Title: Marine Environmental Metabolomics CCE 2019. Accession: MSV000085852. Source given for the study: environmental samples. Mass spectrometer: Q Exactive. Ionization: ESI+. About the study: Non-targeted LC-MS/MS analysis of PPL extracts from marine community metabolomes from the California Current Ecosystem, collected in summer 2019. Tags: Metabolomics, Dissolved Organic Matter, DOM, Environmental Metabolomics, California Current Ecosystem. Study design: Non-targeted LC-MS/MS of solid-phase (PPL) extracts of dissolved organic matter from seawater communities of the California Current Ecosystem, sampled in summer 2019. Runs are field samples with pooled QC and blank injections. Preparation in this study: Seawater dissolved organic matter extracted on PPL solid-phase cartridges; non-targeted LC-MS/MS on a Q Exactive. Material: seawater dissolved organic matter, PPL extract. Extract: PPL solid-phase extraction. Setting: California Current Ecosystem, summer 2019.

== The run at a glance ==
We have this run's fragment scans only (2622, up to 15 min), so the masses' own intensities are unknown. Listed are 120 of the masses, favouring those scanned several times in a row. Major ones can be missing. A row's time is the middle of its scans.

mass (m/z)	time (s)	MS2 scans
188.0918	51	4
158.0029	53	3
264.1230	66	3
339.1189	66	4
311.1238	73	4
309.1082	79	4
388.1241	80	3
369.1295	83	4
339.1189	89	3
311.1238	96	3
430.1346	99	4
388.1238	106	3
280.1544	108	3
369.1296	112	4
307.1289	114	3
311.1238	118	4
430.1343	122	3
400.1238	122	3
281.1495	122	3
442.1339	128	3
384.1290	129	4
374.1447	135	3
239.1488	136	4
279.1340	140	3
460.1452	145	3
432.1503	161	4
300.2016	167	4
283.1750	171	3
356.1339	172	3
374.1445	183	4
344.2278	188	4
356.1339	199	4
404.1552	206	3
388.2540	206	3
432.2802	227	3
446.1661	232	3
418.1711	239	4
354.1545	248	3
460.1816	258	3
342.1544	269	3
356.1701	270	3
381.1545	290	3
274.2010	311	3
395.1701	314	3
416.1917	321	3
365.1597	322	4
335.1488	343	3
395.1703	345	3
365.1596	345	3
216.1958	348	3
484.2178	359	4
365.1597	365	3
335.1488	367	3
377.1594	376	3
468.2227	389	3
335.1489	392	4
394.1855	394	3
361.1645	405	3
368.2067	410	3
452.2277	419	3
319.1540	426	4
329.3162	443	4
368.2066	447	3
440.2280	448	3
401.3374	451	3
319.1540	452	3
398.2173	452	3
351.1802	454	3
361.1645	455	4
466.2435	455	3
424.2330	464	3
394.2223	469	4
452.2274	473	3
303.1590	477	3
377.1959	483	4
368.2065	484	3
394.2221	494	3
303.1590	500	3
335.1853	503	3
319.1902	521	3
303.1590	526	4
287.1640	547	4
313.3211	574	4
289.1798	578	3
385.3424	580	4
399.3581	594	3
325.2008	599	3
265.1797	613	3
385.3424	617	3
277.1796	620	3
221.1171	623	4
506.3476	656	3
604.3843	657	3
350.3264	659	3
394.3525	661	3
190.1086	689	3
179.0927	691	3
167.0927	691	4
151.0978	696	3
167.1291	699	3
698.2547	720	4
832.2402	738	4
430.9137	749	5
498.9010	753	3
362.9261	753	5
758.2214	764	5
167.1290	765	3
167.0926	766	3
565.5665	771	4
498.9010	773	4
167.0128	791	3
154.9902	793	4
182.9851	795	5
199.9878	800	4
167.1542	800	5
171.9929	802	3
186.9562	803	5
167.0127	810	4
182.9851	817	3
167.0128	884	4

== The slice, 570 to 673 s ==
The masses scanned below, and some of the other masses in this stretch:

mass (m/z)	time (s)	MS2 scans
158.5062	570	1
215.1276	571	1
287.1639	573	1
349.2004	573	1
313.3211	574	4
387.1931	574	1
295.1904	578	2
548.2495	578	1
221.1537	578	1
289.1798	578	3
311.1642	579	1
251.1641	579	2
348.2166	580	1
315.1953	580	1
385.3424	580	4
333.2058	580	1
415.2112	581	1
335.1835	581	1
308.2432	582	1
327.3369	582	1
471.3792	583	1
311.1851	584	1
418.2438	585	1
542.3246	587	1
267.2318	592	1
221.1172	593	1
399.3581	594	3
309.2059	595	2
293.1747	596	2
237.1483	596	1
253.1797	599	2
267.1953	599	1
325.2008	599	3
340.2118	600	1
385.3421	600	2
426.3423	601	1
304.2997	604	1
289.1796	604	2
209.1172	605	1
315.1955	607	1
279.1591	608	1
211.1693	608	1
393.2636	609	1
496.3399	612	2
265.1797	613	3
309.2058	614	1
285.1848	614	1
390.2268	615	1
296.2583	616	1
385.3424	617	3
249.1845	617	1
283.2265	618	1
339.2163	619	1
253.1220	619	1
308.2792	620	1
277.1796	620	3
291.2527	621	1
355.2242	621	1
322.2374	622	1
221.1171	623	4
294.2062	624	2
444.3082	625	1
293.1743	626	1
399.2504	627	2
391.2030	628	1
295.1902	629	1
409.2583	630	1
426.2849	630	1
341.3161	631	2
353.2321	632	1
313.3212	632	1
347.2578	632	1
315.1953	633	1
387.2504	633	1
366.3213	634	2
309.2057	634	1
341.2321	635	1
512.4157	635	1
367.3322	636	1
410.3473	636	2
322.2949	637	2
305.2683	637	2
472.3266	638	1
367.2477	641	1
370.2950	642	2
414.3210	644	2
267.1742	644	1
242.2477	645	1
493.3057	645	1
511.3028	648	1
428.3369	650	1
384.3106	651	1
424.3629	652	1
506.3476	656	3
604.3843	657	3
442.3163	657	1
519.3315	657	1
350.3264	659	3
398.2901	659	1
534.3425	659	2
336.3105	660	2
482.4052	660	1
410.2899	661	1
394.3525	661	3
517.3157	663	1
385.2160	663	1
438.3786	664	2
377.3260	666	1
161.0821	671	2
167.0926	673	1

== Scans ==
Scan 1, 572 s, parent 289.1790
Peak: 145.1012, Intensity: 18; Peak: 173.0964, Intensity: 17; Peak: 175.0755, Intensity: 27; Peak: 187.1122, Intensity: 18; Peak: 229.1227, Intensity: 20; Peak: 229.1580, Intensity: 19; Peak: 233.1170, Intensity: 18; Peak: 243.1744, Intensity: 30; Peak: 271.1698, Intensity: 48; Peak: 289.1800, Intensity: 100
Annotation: Ion formula probably C18H25O3+.
Peak formulas, by exact mass:
- 289.1800 C18H25O3+ precursor
- 271.1698 C18H23O2+
- 243.1744 C17H23O+
- 233.1170 C14H17O3+
- 229.1227 C15H17O2+
- 187.1122 C13H15O+
- 175.0755 C11H11O2+
- 173.0964 C12H13O+
- 145.1012 C11H13+

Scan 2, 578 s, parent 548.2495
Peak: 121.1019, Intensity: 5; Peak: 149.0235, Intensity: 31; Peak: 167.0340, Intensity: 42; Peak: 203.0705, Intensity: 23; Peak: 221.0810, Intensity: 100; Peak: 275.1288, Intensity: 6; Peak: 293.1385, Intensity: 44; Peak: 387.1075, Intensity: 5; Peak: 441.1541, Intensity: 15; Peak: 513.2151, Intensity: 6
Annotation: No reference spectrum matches. No confident formula. Small ions: 149.0235 C8H5O3+, 121.1019 C9H13+. Commonly read as 149.0235 (phthalate), though other structures fit.

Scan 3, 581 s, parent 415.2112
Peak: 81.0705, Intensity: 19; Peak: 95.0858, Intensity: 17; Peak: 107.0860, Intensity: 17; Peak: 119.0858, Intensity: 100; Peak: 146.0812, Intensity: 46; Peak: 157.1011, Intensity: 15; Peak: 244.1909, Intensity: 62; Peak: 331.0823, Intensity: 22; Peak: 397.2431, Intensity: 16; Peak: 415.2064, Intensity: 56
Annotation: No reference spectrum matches. No confident formula. Small ions: 146.0812 C6H12NO3+, 119.0858 C9H11+, 107.0860 C8H11+, 95.0858 C7H11+, 81.0705 C6H9+.

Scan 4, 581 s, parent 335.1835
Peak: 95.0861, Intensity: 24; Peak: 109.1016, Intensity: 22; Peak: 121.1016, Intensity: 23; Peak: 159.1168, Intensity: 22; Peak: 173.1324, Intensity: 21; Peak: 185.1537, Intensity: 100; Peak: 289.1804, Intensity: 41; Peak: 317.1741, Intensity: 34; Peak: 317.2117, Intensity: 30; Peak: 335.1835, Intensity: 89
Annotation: Ion formula probably C17H28NaO5+. This ion alone may not settle the call.
Peak formulas, by exact mass:
- 335.1835 C17H28NaO5+ precursor
- 317.1741 C17H26NaO4+
- 185.1537 C11H21O2+
- 173.1324 C13H17+
- 159.1168 C12H15+
- 121.1016 C9H13+
- 109.1016 C8H13+
- 95.0861 C7H11+

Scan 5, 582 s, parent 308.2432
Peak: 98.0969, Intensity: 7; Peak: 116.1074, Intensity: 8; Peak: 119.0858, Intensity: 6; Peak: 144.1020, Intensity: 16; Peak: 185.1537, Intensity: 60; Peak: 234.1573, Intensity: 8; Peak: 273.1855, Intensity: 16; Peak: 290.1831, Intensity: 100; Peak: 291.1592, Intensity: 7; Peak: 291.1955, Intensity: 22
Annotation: Composition C15H34NO5+; not identified further. This ion alone may not settle the call. Some main peaks are unassigned, so the spectrum may be mixed.

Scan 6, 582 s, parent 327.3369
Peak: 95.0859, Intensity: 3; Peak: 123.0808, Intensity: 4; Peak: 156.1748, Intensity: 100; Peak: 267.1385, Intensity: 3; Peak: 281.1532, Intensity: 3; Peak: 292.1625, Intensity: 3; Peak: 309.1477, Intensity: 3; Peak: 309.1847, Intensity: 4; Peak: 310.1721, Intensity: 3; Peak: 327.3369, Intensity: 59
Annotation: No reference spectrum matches. Ranked ion formulas (unconfirmed): C20H43N2O+, score 0.54. If right, neutral C20H42N2O, [M+H]+. Small ions: 156.1748 C10H22N+.

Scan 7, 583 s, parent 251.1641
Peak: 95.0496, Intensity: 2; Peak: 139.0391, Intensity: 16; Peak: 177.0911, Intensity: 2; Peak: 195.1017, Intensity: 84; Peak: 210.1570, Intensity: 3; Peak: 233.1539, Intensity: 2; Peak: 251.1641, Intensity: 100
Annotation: Tentatively 3,5-Di-Tert-Butyl-4-Hydroxybenzoic Acid, CC(C)(C)c1cc(C(=O)O)cc(C(C)(C)C)c1O (C15H22O3, [M+H]+). Class: Benzene and substituted derivatives.
Peak formulas, by exact mass:
- 251.1641 C15H23O3+ precursor
- 195.1017 C11H15O3+
- 139.0391 C7H7O3+
Structure candidates for C15H22O3 [M+H]+, most likely first:
- 3,5-Di-Tert-Butyl-4-Hydroxybenzoic Acid, CC(C)(C)c1cc(C(=O)O)cc(C(C)(C)C)c1O, p=57%
- other, p=43%

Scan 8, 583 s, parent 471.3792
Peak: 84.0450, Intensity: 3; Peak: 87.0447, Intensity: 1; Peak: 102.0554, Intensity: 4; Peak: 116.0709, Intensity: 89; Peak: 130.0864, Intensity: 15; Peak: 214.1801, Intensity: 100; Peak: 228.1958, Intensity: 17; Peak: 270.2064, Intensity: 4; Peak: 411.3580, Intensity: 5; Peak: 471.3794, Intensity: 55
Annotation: Ion C26H51N2O5+, likely [M+H]+ of C26H50N2O5; structure open. Class: Carboxylic acids and derivatives.
Peak formulas, by exact mass:
- 471.3794 C26H51N2O5+ precursor
- 228.1958 C13H26NO2+
- 214.1801 C12H24NO2+
- 130.0864 C6H12NO2+
- 116.0709 C5H10NO2+
- 102.0554 C4H8NO2+

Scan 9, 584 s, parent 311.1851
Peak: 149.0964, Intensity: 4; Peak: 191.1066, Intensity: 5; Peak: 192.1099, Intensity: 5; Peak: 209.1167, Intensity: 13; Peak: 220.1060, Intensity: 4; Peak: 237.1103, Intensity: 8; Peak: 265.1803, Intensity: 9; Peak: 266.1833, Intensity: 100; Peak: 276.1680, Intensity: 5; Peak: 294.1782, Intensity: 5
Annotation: Composition C17H27O5+; not identified further. This scan alone may not settle the call. Some main peaks are unassigned, so the spectrum may be mixed.

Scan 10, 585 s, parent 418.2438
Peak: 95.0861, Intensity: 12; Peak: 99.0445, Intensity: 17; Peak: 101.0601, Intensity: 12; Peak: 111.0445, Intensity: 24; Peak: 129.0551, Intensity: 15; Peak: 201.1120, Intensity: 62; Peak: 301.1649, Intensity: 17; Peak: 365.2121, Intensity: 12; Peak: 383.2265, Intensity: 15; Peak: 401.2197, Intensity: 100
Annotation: Composition C20H36NO8+; not identified further.
Peak formulas, by exact mass:
- 301.1649 C15H25O6+
- 201.1120 C10H17O4+
- 129.0551 C6H9O3+
- 111.0445 C6H7O2+
- 101.0601 C5H9O2+
- 99.0445 C5H7O2+
- 95.0861 C7H11+

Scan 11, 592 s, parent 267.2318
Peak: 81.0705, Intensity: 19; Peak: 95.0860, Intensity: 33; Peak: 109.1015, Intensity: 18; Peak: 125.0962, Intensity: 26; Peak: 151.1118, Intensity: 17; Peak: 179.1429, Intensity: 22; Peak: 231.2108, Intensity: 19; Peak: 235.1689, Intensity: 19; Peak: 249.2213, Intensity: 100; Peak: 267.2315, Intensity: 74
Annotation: Composition C17H31O2+; not identified further.
Peak formulas, by exact mass:
- 267.2315 C17H31O2+ precursor
- 249.2213 C17H29O+
- 231.2108 C17H27+
- 179.1429 C12H19O+
- 151.1118 C10H15O+
- 125.0962 C8H13O+
- 109.1015 C8H13+
- 95.0860 C7H11+
- 81.0705 C6H9+

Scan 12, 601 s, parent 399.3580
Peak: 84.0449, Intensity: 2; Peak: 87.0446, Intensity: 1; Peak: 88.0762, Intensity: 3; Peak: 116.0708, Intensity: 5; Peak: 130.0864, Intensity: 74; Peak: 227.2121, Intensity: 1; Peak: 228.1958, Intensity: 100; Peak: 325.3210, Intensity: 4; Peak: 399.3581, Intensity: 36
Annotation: Ion C23H47N2O3+, likely [M+H]+ of C23H46N2O3; structure open. Class: Carboxylic acids and derivatives.
Peak formulas, by exact mass:
- 399.3581 C23H47N2O3+ precursor
- 228.1958 C13H26NO2+
- 130.0864 C6H12NO2+
- 116.0708 C5H10NO2+

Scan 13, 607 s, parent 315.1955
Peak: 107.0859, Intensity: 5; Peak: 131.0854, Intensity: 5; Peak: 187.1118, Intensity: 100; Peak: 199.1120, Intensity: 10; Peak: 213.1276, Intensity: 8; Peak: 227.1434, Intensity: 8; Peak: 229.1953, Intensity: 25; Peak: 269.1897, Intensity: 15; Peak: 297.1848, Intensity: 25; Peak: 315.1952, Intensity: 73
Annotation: [M+H]+ of C20H26O3. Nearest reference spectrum 1,4a-dimethyl-9-oxo-7-propan-2-yl-3,4,10,10a-tetrahydro-2H-phenanthrene-1-carboxylic acid, CC1(C(=O)O)CCCC2(C)c3ccc(C(C)C)cc3C(=O)CC12; the fit is partial, so an isomer is as likely. Compound class: Lipids and lipid-like molecules / Prenol lipids.
Peak formulas, by exact mass:
- 315.1952 C20H27O3+ precursor
- 227.1434 C16H19O+
- 213.1276 C15H17O+
- 199.1120 C14H15O+
- 187.1118 C13H15O+
- 131.0854 C10H11+

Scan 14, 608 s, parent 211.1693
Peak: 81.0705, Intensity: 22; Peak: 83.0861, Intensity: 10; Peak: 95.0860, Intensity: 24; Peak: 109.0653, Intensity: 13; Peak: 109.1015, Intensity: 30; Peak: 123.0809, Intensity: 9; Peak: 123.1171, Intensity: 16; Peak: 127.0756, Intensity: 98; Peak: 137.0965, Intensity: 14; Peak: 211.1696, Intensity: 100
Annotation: Ion C13H23O2+, likely [M+H]+ of C13H22O2; structure open.
Peak formulas, by exact mass:
- 211.1696 C13H23O2+ precursor
- 137.0965 C9H13O+
- 127.0756 C7H11O2+
- 123.1171 C9H15+
- 123.0809 C8H11O+
- 109.1015 C8H13+
- 109.0653 C7H9O+
- 95.0860 C7H11+
- 83.0861 C6H11+
- 81.0705 C6H9+

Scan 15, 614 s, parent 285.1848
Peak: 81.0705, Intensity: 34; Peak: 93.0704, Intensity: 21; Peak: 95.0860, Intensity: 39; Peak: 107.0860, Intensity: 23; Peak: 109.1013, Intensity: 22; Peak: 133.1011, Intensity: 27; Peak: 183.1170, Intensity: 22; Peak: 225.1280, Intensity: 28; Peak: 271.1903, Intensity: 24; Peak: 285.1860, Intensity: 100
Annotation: Composition C19H25O2+; not identified further.
Peak formulas, by exact mass:
- 285.1860 C19H25O2+ precursor
- 225.1280 C16H17O+
- 183.1170 C14H15+
- 133.1011 C10H13+
- 109.1013 C8H13+
- 107.0860 C8H11+
- 95.0860 C7H11+
- 93.0704 C7H9+
- 81.0705 C6H9+

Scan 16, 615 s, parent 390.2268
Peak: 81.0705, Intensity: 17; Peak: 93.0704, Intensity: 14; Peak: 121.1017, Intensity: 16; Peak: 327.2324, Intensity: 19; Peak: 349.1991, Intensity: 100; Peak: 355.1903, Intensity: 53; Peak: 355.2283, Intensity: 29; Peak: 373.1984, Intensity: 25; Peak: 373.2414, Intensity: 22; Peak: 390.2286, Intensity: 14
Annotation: Composition C22H32NO5+; not identified further. This scan alone may not settle the call.

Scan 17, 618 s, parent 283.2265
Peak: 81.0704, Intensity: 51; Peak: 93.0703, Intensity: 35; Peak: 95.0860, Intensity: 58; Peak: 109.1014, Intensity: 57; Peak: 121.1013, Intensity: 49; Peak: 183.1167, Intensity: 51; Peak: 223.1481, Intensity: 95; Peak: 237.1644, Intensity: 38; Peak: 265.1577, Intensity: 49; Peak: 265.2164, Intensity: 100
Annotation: Composition C17H31O3+; not identified further.
Peak formulas, by exact mass:
- 265.2164 C17H29O2+
- 121.1013 C9H13+
- 109.1014 C8H13+
- 95.0860 C7H11+
- 93.0703 C7H9+
- 81.0704 C6H9+

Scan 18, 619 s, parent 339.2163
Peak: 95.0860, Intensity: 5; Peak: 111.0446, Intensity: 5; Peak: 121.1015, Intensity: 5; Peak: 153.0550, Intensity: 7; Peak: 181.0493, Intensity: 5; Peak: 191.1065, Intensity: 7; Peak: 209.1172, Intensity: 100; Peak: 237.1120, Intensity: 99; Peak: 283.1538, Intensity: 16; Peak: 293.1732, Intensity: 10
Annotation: Ion C19H31O5+, likely [M+H]+ of C19H30O5; structure open. Class: Carboxylic acids and derivatives.
Peak formulas, by exact mass:
- 237.1120 C13H17O4+
- 209.1172 C12H17O3+
- 191.1065 C12H15O2+
- 181.0493 C9H9O4+
- 153.0550 C8H9O3+
- 121.1015 C9H13+
- 111.0446 C6H7O2+
- 95.0860 C7H11+

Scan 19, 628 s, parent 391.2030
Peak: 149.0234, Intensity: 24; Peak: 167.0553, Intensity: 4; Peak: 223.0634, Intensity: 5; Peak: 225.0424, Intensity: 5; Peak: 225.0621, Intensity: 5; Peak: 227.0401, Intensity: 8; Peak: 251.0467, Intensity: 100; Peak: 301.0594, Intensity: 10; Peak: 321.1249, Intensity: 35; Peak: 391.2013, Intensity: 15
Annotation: Ion C22H32O4P+, likely [M+H]+ of C22H31O4P; structure open. Class: Organic phosphoric acids and derivatives.
Peak formulas, by exact mass:
- 391.2013 C22H32O4P+ precursor
- 251.0467 C12H12O4P+

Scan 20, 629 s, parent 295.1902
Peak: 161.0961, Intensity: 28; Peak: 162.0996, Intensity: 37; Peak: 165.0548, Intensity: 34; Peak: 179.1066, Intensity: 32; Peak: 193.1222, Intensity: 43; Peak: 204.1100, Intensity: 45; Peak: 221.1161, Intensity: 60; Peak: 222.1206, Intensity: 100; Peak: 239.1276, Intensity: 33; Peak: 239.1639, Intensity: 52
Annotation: Composition C17H27O4+; not identified further.
Peak formulas, by exact mass:
- 239.1276 C13H19O4+
- 193.1222 C12H17O2+
- 179.1066 C11H15O2+
- 165.0548 C9H9O3+
- 161.0961 C11H13O+

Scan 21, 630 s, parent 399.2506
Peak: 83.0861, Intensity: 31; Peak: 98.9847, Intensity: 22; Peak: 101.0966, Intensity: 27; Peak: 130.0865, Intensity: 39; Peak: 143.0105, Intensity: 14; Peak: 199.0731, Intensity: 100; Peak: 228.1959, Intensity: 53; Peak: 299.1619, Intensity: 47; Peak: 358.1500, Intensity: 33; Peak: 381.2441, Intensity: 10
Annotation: Likely Tri(butoxyethyl)phosphate, CCCCOCCOP(=O)(OCCOCCCC)OCCOCCCC (C18H39O7P, [M+H]+). This scan alone may not settle the call.
Peak formulas, by exact mass:
- 299.1619 C12H28O6P+ (*OP(=O)(OCCOCCCC)OCCOCCCC)
- 199.0731 C6H16O5P+
- 143.0105 C2H8O5P+
- 101.0966 C6H13O+ (*CCOCCCC)
- 98.9847 H4O4P+
- 83.0861 C6H11+
Structure candidates for C18H39O7P [M+H]+, most likely first:
- Tri(butoxyethyl)phosphate, CCCCOCCOP(=O)(OCCOCCCC)OCCOCCCC, p=73%
- tris(6-hydroxyhexyl) phosphate, O=P(OCCCCCCO)(OCCCCCCO)OCCCCCCO, p=8%
- other, p=19%

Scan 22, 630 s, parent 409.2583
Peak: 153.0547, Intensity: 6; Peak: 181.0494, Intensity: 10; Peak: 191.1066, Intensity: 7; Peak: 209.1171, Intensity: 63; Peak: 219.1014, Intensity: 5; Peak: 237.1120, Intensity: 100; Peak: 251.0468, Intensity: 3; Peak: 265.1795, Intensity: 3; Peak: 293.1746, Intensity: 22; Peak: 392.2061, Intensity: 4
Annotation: Ion C23H37O6+, likely [M+H]+ of C23H36O6; structure open.
Peak formulas, by exact mass:
- 237.1120 C13H17O4+
- 219.1014 C13H15O3+
- 209.1171 C12H17O3+
- 191.1066 C12H15O2+
- 181.0494 C9H9O4+
- 153.0547 C8H9O3+

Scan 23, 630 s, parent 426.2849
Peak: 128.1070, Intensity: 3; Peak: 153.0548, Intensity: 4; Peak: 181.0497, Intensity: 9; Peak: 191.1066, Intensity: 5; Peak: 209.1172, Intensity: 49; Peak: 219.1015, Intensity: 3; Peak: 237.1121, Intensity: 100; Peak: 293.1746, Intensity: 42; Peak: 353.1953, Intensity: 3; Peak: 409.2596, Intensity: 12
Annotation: Elutes with scan 22, and the two masses fit one molecule, C23H36O6, as [M+H]+ there and [M+NH4]+ here. The ion is then C23H40NO6+.
Peak formulas, by exact mass:
- 409.2596 C23H37O6+
- 237.1121 C13H17O4+
- 209.1172 C12H17O3+
- 191.1066 C12H15O2+
- 181.0497 C9H9O4+
- 153.0548 C8H9O3+

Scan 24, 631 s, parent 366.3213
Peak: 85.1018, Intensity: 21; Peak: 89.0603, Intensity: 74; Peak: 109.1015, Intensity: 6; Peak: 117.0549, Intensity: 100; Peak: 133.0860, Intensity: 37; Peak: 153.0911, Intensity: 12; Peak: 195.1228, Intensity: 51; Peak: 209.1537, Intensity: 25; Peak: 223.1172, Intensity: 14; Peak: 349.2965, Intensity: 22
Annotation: Ion C19H44NO5+, likely [M+NH4]+ of C19H40O5; structure open. Class: Organooxygen compounds.
Peak formulas, by exact mass:
- 349.2965 C19H41O5+
- 195.1228 C8H19O5+
- 153.0911 C9H13O2+
- 117.0549 C5H9O3+
- 109.1015 C8H13+
- 85.1018 C6H13+

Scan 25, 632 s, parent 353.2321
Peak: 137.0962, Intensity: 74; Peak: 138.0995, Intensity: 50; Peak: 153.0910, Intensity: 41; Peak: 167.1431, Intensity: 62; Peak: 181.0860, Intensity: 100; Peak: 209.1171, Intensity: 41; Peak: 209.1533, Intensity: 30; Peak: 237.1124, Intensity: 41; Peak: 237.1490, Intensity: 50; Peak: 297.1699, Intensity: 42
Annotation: Ion C20H33O5+, likely [M+H]+ of C20H32O5; structure open.
Peak formulas, by exact mass:
- 297.1699 C16H25O5+
- 237.1490 C14H21O3+
- 237.1124 C13H17O4+
- 209.1171 C12H17O3+
- 181.0860 C10H13O3+
- 167.1431 C11H19O+
- 153.0910 C9H13O2+
- 137.0962 C9H13O+

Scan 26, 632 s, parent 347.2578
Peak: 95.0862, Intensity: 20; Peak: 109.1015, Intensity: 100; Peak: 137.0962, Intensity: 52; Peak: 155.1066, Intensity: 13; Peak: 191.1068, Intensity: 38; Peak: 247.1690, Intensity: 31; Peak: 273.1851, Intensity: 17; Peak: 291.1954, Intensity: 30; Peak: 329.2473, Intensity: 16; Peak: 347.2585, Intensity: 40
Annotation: Composition C22H35O3+; not identified further.
Peak formulas, by exact mass:
- 347.2585 C22H35O3+ precursor
- 291.1954 C18H27O3+
- 273.1851 C18H25O2+
- 191.1068 C12H15O2+
- 155.1066 C9H15O2+
- 137.0962 C9H13O+
- 109.1015 C8H13+
- 95.0862 C7H11+

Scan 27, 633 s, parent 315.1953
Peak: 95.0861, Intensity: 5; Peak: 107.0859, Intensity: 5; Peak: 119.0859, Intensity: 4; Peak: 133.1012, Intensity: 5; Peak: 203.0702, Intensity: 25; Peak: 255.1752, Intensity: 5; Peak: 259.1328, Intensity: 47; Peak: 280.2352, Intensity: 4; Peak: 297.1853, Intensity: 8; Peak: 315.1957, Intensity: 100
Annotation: Ion C20H27O3+, likely [M+H]+ of C20H26O3; structure open.
Peak formulas, by exact mass:
- 315.1957 C20H27O3+ precursor
- 297.1853 C20H25O2+
- 259.1328 C16H19O3+
- 255.1752 C18H23O+
- 203.0702 C12H11O3+
- 133.1012 C10H13+
- 119.0859 C9H11+
- 107.0859 C8H11+
- 95.0861 C7H11+

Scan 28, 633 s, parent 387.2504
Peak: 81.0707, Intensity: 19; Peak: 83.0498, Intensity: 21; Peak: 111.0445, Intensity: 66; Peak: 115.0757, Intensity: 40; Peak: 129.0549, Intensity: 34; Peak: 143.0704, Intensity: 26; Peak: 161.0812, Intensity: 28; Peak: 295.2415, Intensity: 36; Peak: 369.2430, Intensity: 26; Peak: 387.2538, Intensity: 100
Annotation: Appears at about the same time as scan 24, and the two masses fit one molecule, C19H40O5, as [M+NH4]+ there and [M+K]+ here. That would make the ion C19H40KO5+.
Peak formulas, by exact mass:
- 387.2538 C19H40KO5+ precursor
- 295.2415 C17H36KO+
- 161.0812 C7H13O4+
- 143.0704 C7H11O3+
- 129.0549 C6H9O3+
- 115.0757 C6H11O2+
- 111.0445 C6H7O2+
- 83.0498 C5H7O+
- 81.0707 C6H9+

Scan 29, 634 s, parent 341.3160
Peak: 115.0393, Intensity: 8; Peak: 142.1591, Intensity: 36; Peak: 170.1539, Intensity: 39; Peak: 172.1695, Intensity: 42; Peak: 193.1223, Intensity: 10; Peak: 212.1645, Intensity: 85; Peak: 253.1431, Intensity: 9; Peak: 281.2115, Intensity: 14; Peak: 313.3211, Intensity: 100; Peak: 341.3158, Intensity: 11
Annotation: Ion C20H41N2O2+, likely [M+H]+ of C20H40N2O2; structure open.
Peak formulas, by exact mass:
- 341.3158 C20H41N2O2+ precursor
- 212.1645 C12H22NO2+
- 172.1695 C10H22NO+
- 170.1539 C10H20NO+
- 142.1591 C9H20N+

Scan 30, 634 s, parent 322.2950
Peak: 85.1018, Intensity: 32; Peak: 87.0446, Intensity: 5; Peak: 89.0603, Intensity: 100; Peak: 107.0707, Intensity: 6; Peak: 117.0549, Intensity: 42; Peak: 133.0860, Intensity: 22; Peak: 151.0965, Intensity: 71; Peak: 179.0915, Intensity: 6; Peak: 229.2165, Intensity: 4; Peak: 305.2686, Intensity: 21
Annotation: Tentatively 2-[2-(2-undecoxyethoxy)ethoxy]ethanol, CCCCCCCCCCCOCCOCCOCCO or a related isomer (C17H36O4, [M+NH4]+). Class: Organooxygen compounds.
Peak formulas, by exact mass:
- 229.2165 C14H29O2+
- 151.0965 C6H15O4+
- 117.0549 C5H9O3+
- 107.0707 C4H11O3+
- 87.0446 C4H7O2+
- 85.1018 C6H13+
Structure candidates for C17H36O4 [M+NH4]+, most likely first:
- 2-[2-(2-undecoxyethoxy)ethoxy]ethanol, CCCCCCCCCCCOCCOCCOCCO, p=35%
- other, p=65%

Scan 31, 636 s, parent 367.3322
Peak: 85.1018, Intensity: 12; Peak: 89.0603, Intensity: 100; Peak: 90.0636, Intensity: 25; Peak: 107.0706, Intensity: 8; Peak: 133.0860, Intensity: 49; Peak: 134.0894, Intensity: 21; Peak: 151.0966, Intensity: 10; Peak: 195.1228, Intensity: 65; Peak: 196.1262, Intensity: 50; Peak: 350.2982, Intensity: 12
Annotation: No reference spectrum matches. No confident formula. Small ions: 151.0966 C6H15O4+, 133.0860 C6H13O3+, 107.0706 C4H11O3+, 89.0603 C4H9O2+, 85.1018 C6H13+. Commonly read as 133.0860 (polyethylene glycol unit), 89.0603 (polyethylene glycol unit), though other structures fit.

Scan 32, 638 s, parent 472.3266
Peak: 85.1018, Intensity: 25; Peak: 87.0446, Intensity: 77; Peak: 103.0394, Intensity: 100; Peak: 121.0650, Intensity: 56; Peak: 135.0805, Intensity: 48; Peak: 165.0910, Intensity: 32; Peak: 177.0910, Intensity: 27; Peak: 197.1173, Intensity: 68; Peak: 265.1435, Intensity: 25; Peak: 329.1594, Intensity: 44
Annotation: Tentatively CCCCCCCCCc1ccc(OCCOCCOCCOCCOCC(=O)O)cc1 or a related isomer (C25H42O7, [M+NH4]+).
Peak formulas, by exact mass:
- 197.1173 C11H17O3+
- 177.0910 C11H13O2+
- 165.0910 C10H13O2+
- 135.0805 C9H11O+
- 121.0650 C8H9O+
- 103.0394 C4H7O3+
- 87.0446 C4H7O2+
- 85.1018 C6H13+
Structure candidates for C25H42O7 [M+NH4]+, most likely first:
- CCCCCCCCCc1ccc(OCCOCCOCCOCCOCC(=O)O)cc1, p=21%
- CCC(C)CCC(CC)c1ccc(OCCOCCOCCOCCOCC(=O)O)cc1, p=9%
- CCCCCCC(C)(C)c1ccc(OCCOCCOCCOCCOCC(=O)O)cc1 (in silico), p=5%
- other, p=65%

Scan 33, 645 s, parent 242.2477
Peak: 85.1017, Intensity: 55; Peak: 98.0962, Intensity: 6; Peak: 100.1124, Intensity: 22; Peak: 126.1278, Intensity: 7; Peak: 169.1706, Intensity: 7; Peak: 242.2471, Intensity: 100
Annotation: Ion C15H32NO+, likely [M+H]+ of C15H31NO; structure open.
Peak formulas, by exact mass:
- 242.2471 C15H32NO+ precursor
- 126.1278 C8H16N+
- 100.1124 C6H14N+
- 98.0962 C6H12N+
- 85.1017 C6H13+
Structure candidates for C15H31NO [M+H]+, most likely first:
- N-tetradecylformamide, CCCCCCCCCCCCCCNC=O, p=10%
- other, p=90%

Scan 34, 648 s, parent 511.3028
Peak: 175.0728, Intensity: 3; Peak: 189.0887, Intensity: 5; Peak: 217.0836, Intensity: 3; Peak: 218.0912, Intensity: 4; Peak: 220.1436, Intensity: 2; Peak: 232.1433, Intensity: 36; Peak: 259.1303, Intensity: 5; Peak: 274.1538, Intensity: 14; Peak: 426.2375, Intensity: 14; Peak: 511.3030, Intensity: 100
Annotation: Ion C29H44NaO6+, likely [M+Na]+ of C29H44O6; structure open. This ion alone may not settle the call.
Peak formulas, by exact mass:
- 511.3030 C29H44NaO6+ precursor
- 218.0912 C11H15NaO3+•
- 217.0836 C11H14NaO3+
- 189.0887 C10H14NaO2+
- 175.0728 C9H12NaO2+

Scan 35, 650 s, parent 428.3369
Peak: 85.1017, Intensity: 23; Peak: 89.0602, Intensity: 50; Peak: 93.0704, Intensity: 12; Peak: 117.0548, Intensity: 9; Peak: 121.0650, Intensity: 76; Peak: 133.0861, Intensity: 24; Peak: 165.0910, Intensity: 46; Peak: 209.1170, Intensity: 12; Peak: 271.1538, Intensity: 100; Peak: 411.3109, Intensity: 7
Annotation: Ion C24H46NO5+, likely [M+NH4]+ of C24H42O5; structure open.
Peak formulas, by exact mass:
- 411.3109 C24H43O5+
- 209.1170 C12H17O3+
- 165.0910 C10H13O2+
- 121.0650 C8H9O+
- 117.0548 C5H9O3+
- 93.0704 C7H9+
- 85.1017 C6H13+

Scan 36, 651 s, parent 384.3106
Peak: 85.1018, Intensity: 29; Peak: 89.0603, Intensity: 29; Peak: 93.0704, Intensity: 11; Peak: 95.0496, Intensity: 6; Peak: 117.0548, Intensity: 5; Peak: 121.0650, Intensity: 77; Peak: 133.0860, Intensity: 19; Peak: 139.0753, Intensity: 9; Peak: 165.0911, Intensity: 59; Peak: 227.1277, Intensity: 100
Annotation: Ion C22H42NO4+, likely [M+NH4]+ of C22H38O4; structure open.
Peak formulas, by exact mass:
- 227.1277 C12H19O4+
- 165.0911 C10H13O2+
- 139.0753 C8H11O2+
- 121.0650 C8H9O+
- 117.0548 C5H9O3+
- 95.0496 C6H7O+
- 93.0704 C7H9+
- 85.1018 C6H13+
Structure candidates for C22H38O4 [M+NH4]+, most likely first:
- 2-[2-(2-decoxyethoxy)ethoxy]ethoxybenzene, CCCCCCCCCCOCCOCCOCCOc1ccccc1, p=12%
- other, p=88%

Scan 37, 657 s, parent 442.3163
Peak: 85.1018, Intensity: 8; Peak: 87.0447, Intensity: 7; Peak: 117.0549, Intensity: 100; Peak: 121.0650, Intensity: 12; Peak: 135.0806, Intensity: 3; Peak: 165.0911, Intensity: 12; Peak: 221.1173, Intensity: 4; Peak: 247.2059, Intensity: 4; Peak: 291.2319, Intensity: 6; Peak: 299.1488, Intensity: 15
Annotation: Ion C24H44NO6+, likely [M+NH4]+ of C24H40O6; structure open. Class: Phenol ethers.
Peak formulas, by exact mass:
- 291.2319 C19H31O2+
- 165.0911 C10H13O2+
- 121.0650 C8H9O+
- 117.0549 C5H9O3+
- 87.0447 C4H7O2+
- 85.1018 C6H13+
Structure candidates for C24H40O6 [M+NH4]+, most likely first:
- CCCCCCCCCc1ccc(OCCOCCOCCOCC(=O)OC)cc1, p=43%
- CCCCCCC(C)(C)c1ccc(OCCOCCOCCOCC(=O)OC)cc1 (in silico), p=4%
- other, p=53%

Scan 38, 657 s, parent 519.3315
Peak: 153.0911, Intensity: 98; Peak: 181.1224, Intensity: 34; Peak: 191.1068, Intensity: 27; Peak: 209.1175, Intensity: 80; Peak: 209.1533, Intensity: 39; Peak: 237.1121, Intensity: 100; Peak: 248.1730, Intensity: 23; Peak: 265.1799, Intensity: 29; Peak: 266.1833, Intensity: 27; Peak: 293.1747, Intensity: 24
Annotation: Ion C30H47O7+, likely [M+H]+ of C30H46O7; structure open.
Peak formulas, by exact mass:
- 293.1747 C17H25O4+
- 265.1799 C16H25O3+
- 237.1121 C13H17O4+
- 209.1175 C12H17O3+
- 191.1068 C12H15O2+
- 181.1224 C11H17O2+
- 153.0911 C9H13O2+

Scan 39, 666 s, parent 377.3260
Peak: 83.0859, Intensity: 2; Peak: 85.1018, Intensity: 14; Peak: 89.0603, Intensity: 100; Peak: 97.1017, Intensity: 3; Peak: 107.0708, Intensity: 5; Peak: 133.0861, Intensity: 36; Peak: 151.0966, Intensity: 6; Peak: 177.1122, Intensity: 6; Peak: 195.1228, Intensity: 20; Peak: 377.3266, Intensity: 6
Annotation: Composition C21H45O5+; not identified further. Class: Organooxygen compounds.
Peak formulas, by exact mass:
- 377.3266 C21H45O5+ precursor
- 195.1228 C8H19O5+
- 151.0966 C6H15O4+
- 107.0708 C4H11O3+
- 85.1018 C6H13+

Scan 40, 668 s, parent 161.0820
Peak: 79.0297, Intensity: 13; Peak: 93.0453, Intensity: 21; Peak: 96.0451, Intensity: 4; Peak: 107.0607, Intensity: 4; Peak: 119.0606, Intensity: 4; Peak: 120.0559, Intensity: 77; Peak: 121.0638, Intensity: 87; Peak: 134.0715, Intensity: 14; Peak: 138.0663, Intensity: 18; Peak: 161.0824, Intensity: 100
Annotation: Composition C8H9N4+; not identified further.
Peak formulas, by exact mass:
- 161.0824 C8H9N4+ precursor
- 134.0715 C7H8N3+
- 121.0638 C6H7N3+•
- 120.0559 C6H6N3+
- 119.0606 C7H7N2+
- 107.0607 C6H7N2+
- 93.0453 C5H5N2+
- 79.0297 C4H3N2+

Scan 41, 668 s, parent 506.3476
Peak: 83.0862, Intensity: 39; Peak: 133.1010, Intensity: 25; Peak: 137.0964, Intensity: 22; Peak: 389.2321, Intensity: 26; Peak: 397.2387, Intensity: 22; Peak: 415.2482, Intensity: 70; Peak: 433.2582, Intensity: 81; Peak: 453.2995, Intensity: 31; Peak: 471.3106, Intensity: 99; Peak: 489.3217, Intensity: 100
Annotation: Ion C29H48NO6+, likely [M+NH4]+ of C29H44O6; structure open.
Peak formulas, by exact mass:
- 489.3217 C29H45O6+
- 471.3106 C29H43O5+
- 137.0964 C9H13O+
- 133.1010 C10H13+
- 83.0862 C6H11+

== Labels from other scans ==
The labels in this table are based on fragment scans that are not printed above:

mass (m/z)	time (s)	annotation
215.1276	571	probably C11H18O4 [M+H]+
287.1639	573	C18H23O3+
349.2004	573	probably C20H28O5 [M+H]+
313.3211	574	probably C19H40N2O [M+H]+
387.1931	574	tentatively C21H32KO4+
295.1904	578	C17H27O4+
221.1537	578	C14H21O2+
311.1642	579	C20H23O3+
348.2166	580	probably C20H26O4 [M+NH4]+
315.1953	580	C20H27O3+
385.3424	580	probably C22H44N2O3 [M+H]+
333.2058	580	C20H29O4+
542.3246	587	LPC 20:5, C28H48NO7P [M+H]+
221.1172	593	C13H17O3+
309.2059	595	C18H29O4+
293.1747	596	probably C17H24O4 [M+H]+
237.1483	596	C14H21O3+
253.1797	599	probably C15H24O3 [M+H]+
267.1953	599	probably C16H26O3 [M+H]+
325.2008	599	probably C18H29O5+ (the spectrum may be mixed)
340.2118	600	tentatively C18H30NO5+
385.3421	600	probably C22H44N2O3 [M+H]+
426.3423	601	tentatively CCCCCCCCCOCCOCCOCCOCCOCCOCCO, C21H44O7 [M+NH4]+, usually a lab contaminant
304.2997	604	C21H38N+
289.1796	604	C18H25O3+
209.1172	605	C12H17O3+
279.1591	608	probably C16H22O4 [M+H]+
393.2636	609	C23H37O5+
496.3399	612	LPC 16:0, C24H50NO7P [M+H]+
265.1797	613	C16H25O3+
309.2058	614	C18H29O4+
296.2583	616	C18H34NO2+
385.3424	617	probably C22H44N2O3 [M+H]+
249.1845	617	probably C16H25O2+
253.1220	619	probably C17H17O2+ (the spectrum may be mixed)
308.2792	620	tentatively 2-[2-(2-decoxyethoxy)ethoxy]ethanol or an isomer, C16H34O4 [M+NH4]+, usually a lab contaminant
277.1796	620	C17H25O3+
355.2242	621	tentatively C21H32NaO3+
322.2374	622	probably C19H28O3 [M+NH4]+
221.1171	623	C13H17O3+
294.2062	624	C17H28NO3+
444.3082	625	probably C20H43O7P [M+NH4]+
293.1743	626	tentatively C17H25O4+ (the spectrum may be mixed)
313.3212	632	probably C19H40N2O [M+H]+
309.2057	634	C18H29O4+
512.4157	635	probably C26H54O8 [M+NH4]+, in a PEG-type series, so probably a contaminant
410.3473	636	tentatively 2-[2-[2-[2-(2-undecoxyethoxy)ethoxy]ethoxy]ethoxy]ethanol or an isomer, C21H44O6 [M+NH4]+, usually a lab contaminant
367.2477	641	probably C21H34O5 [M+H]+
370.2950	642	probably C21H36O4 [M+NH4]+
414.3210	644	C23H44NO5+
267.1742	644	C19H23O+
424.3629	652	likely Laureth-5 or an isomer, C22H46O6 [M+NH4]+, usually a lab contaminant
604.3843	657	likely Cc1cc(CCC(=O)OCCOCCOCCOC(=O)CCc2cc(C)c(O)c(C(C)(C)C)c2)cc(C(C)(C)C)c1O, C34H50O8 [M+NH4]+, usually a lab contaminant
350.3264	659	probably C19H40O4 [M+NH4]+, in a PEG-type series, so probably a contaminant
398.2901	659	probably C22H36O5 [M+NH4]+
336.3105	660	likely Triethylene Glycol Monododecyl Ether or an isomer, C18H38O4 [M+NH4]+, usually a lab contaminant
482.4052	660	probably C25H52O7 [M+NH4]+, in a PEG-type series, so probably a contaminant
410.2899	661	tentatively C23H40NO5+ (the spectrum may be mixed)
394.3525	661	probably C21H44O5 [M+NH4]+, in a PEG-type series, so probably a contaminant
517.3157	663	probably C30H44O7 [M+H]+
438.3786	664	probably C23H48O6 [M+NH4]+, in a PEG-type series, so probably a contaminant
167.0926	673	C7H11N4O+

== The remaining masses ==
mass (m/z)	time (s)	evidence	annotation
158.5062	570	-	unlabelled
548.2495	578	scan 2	unlabelled
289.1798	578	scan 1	tentatively C18H25O3+
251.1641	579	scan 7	tentatively 3,5-Di-Tert-Butyl-4-Hydroxybenzoic Acid, C15H22O3 [M+H]+, usually a lab contaminant
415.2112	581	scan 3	unlabelled
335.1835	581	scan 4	tentatively C17H28NaO5+
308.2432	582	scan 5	probably C15H34NO5+ (the spectrum may be mixed)
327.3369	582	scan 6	unlabelled
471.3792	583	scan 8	probably C26H50N2O5 [M+H]+
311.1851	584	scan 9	probably C17H27O5+ (the spectrum may be mixed)
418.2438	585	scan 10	C20H36NO8+
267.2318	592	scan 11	C17H31O2+
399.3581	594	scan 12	probably C23H46N2O3 [M+H]+
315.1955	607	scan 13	tentatively 1,4a-dimethyl-9-oxo-7-propan-2-yl-3,4,10,10a-tetrahydro-2H-phenanthrene-1-carboxylic acid or an isomer, C20H26O3 [M+H]+
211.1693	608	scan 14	probably C13H22O2 [M+H]+
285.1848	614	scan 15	C19H25O2+
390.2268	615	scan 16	probably C22H32NO5+
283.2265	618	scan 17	C17H31O3+
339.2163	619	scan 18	probably C19H30O5 [M+H]+
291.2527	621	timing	probably [M+H]+ of the molecule that gives 308.2792 (tentatively 2-[2-(2-decoxyethoxy)ethoxy]ethanol or an isomer), usually a lab contaminant
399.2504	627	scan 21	likely Tri(butoxyethyl)phosphate, C18H39O7P [M+H]+, usually a lab contaminant
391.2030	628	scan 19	probably C22H31O4P [M+H]+
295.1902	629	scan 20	C17H27O4+
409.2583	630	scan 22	probably C23H36O6 [M+H]+
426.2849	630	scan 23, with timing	probably [M+NH4]+ of the molecule that gives 409.2583 (C23H36O6)
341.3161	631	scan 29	probably C20H40N2O2 [M+H]+
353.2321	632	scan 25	probably C20H32O5 [M+H]+
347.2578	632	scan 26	C22H35O3+
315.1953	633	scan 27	probably C20H26O3 [M+H]+
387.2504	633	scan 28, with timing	probably [M+K]+ of the molecule that gives 366.3213 (C19H40O5)
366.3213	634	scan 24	probably C19H40O5 [M+NH4]+
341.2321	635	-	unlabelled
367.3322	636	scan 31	unlabelled
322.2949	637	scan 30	tentatively 2-[2-(2-undecoxyethoxy)ethoxy]ethanol or an isomer, C17H36O4 [M+NH4]+, usually a lab contaminant
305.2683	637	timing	probably [M+H]+ of the molecule that gives 322.2949 (tentatively 2-[2-(2-undecoxyethoxy)ethoxy]ethanol or an isomer), usually a lab contaminant
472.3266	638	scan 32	tentatively CCCCCCCCCc1ccc(OCCOCCOCCOCCOCC(=O)O)cc1 or an isomer, C25H42O7 [M+NH4]+, usually a lab contaminant
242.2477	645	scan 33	probably C15H31NO [M+H]+
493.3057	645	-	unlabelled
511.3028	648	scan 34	probably C29H44O6 [M+Na]+
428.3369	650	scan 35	probably C24H42O5 [M+NH4]+
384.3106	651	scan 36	probably C22H38O4 [M+NH4]+
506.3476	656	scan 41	probably C29H44O6 [M+NH4]+
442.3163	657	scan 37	probably C24H40O6 [M+NH4]+
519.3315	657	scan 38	probably C30H46O7 [M+H]+
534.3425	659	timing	probably [M+NH4]+ of the molecule that gives 517.3157 (C30H44O7)
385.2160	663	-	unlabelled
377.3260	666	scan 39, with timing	probably [M+H]+ of the molecule that gives 394.3525 (C21H44O5), in a PEG-type series, so probably a contaminant
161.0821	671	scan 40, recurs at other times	C8H9N4+ (perhaps background, or a peak's tail)

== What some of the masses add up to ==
- At 620 s, 2 masses probably come from one molecule, tentatively 2-[2-(2-decoxyethoxy)ethoxy]ethanol or an isomer (C16H34O4), usually a lab contaminant: 308.2792 [M+NH4]+ and 291.2527 [M+H]+.
- At 630 s, 2 masses probably come from one molecule, C23H36O6: 409.2583 [M+H]+ and 426.2849 [M+NH4]+.
- At 634 s, 2 masses probably come from one molecule, C19H40O5: 366.3213 [M+NH4]+ and 387.2504 [M+K]+.
- At 637 s, 2 masses probably come from one molecule, tentatively 2-[2-(2-undecoxyethoxy)ethoxy]ethanol or an isomer (C17H36O4), usually a lab contaminant: 322.2949 [M+NH4]+ and 305.2683 [M+H]+.
- At 661 s, 2 masses probably come from one molecule, C21H44O5, in a PEG-type series, so probably a contaminant: 394.3525 [M+NH4]+ and 377.3260 [M+H]+.
- At 663 s, 2 masses probably come from one molecule, C30H44O7: 517.3157 [M+H]+ and 534.3425 [M+NH4]+.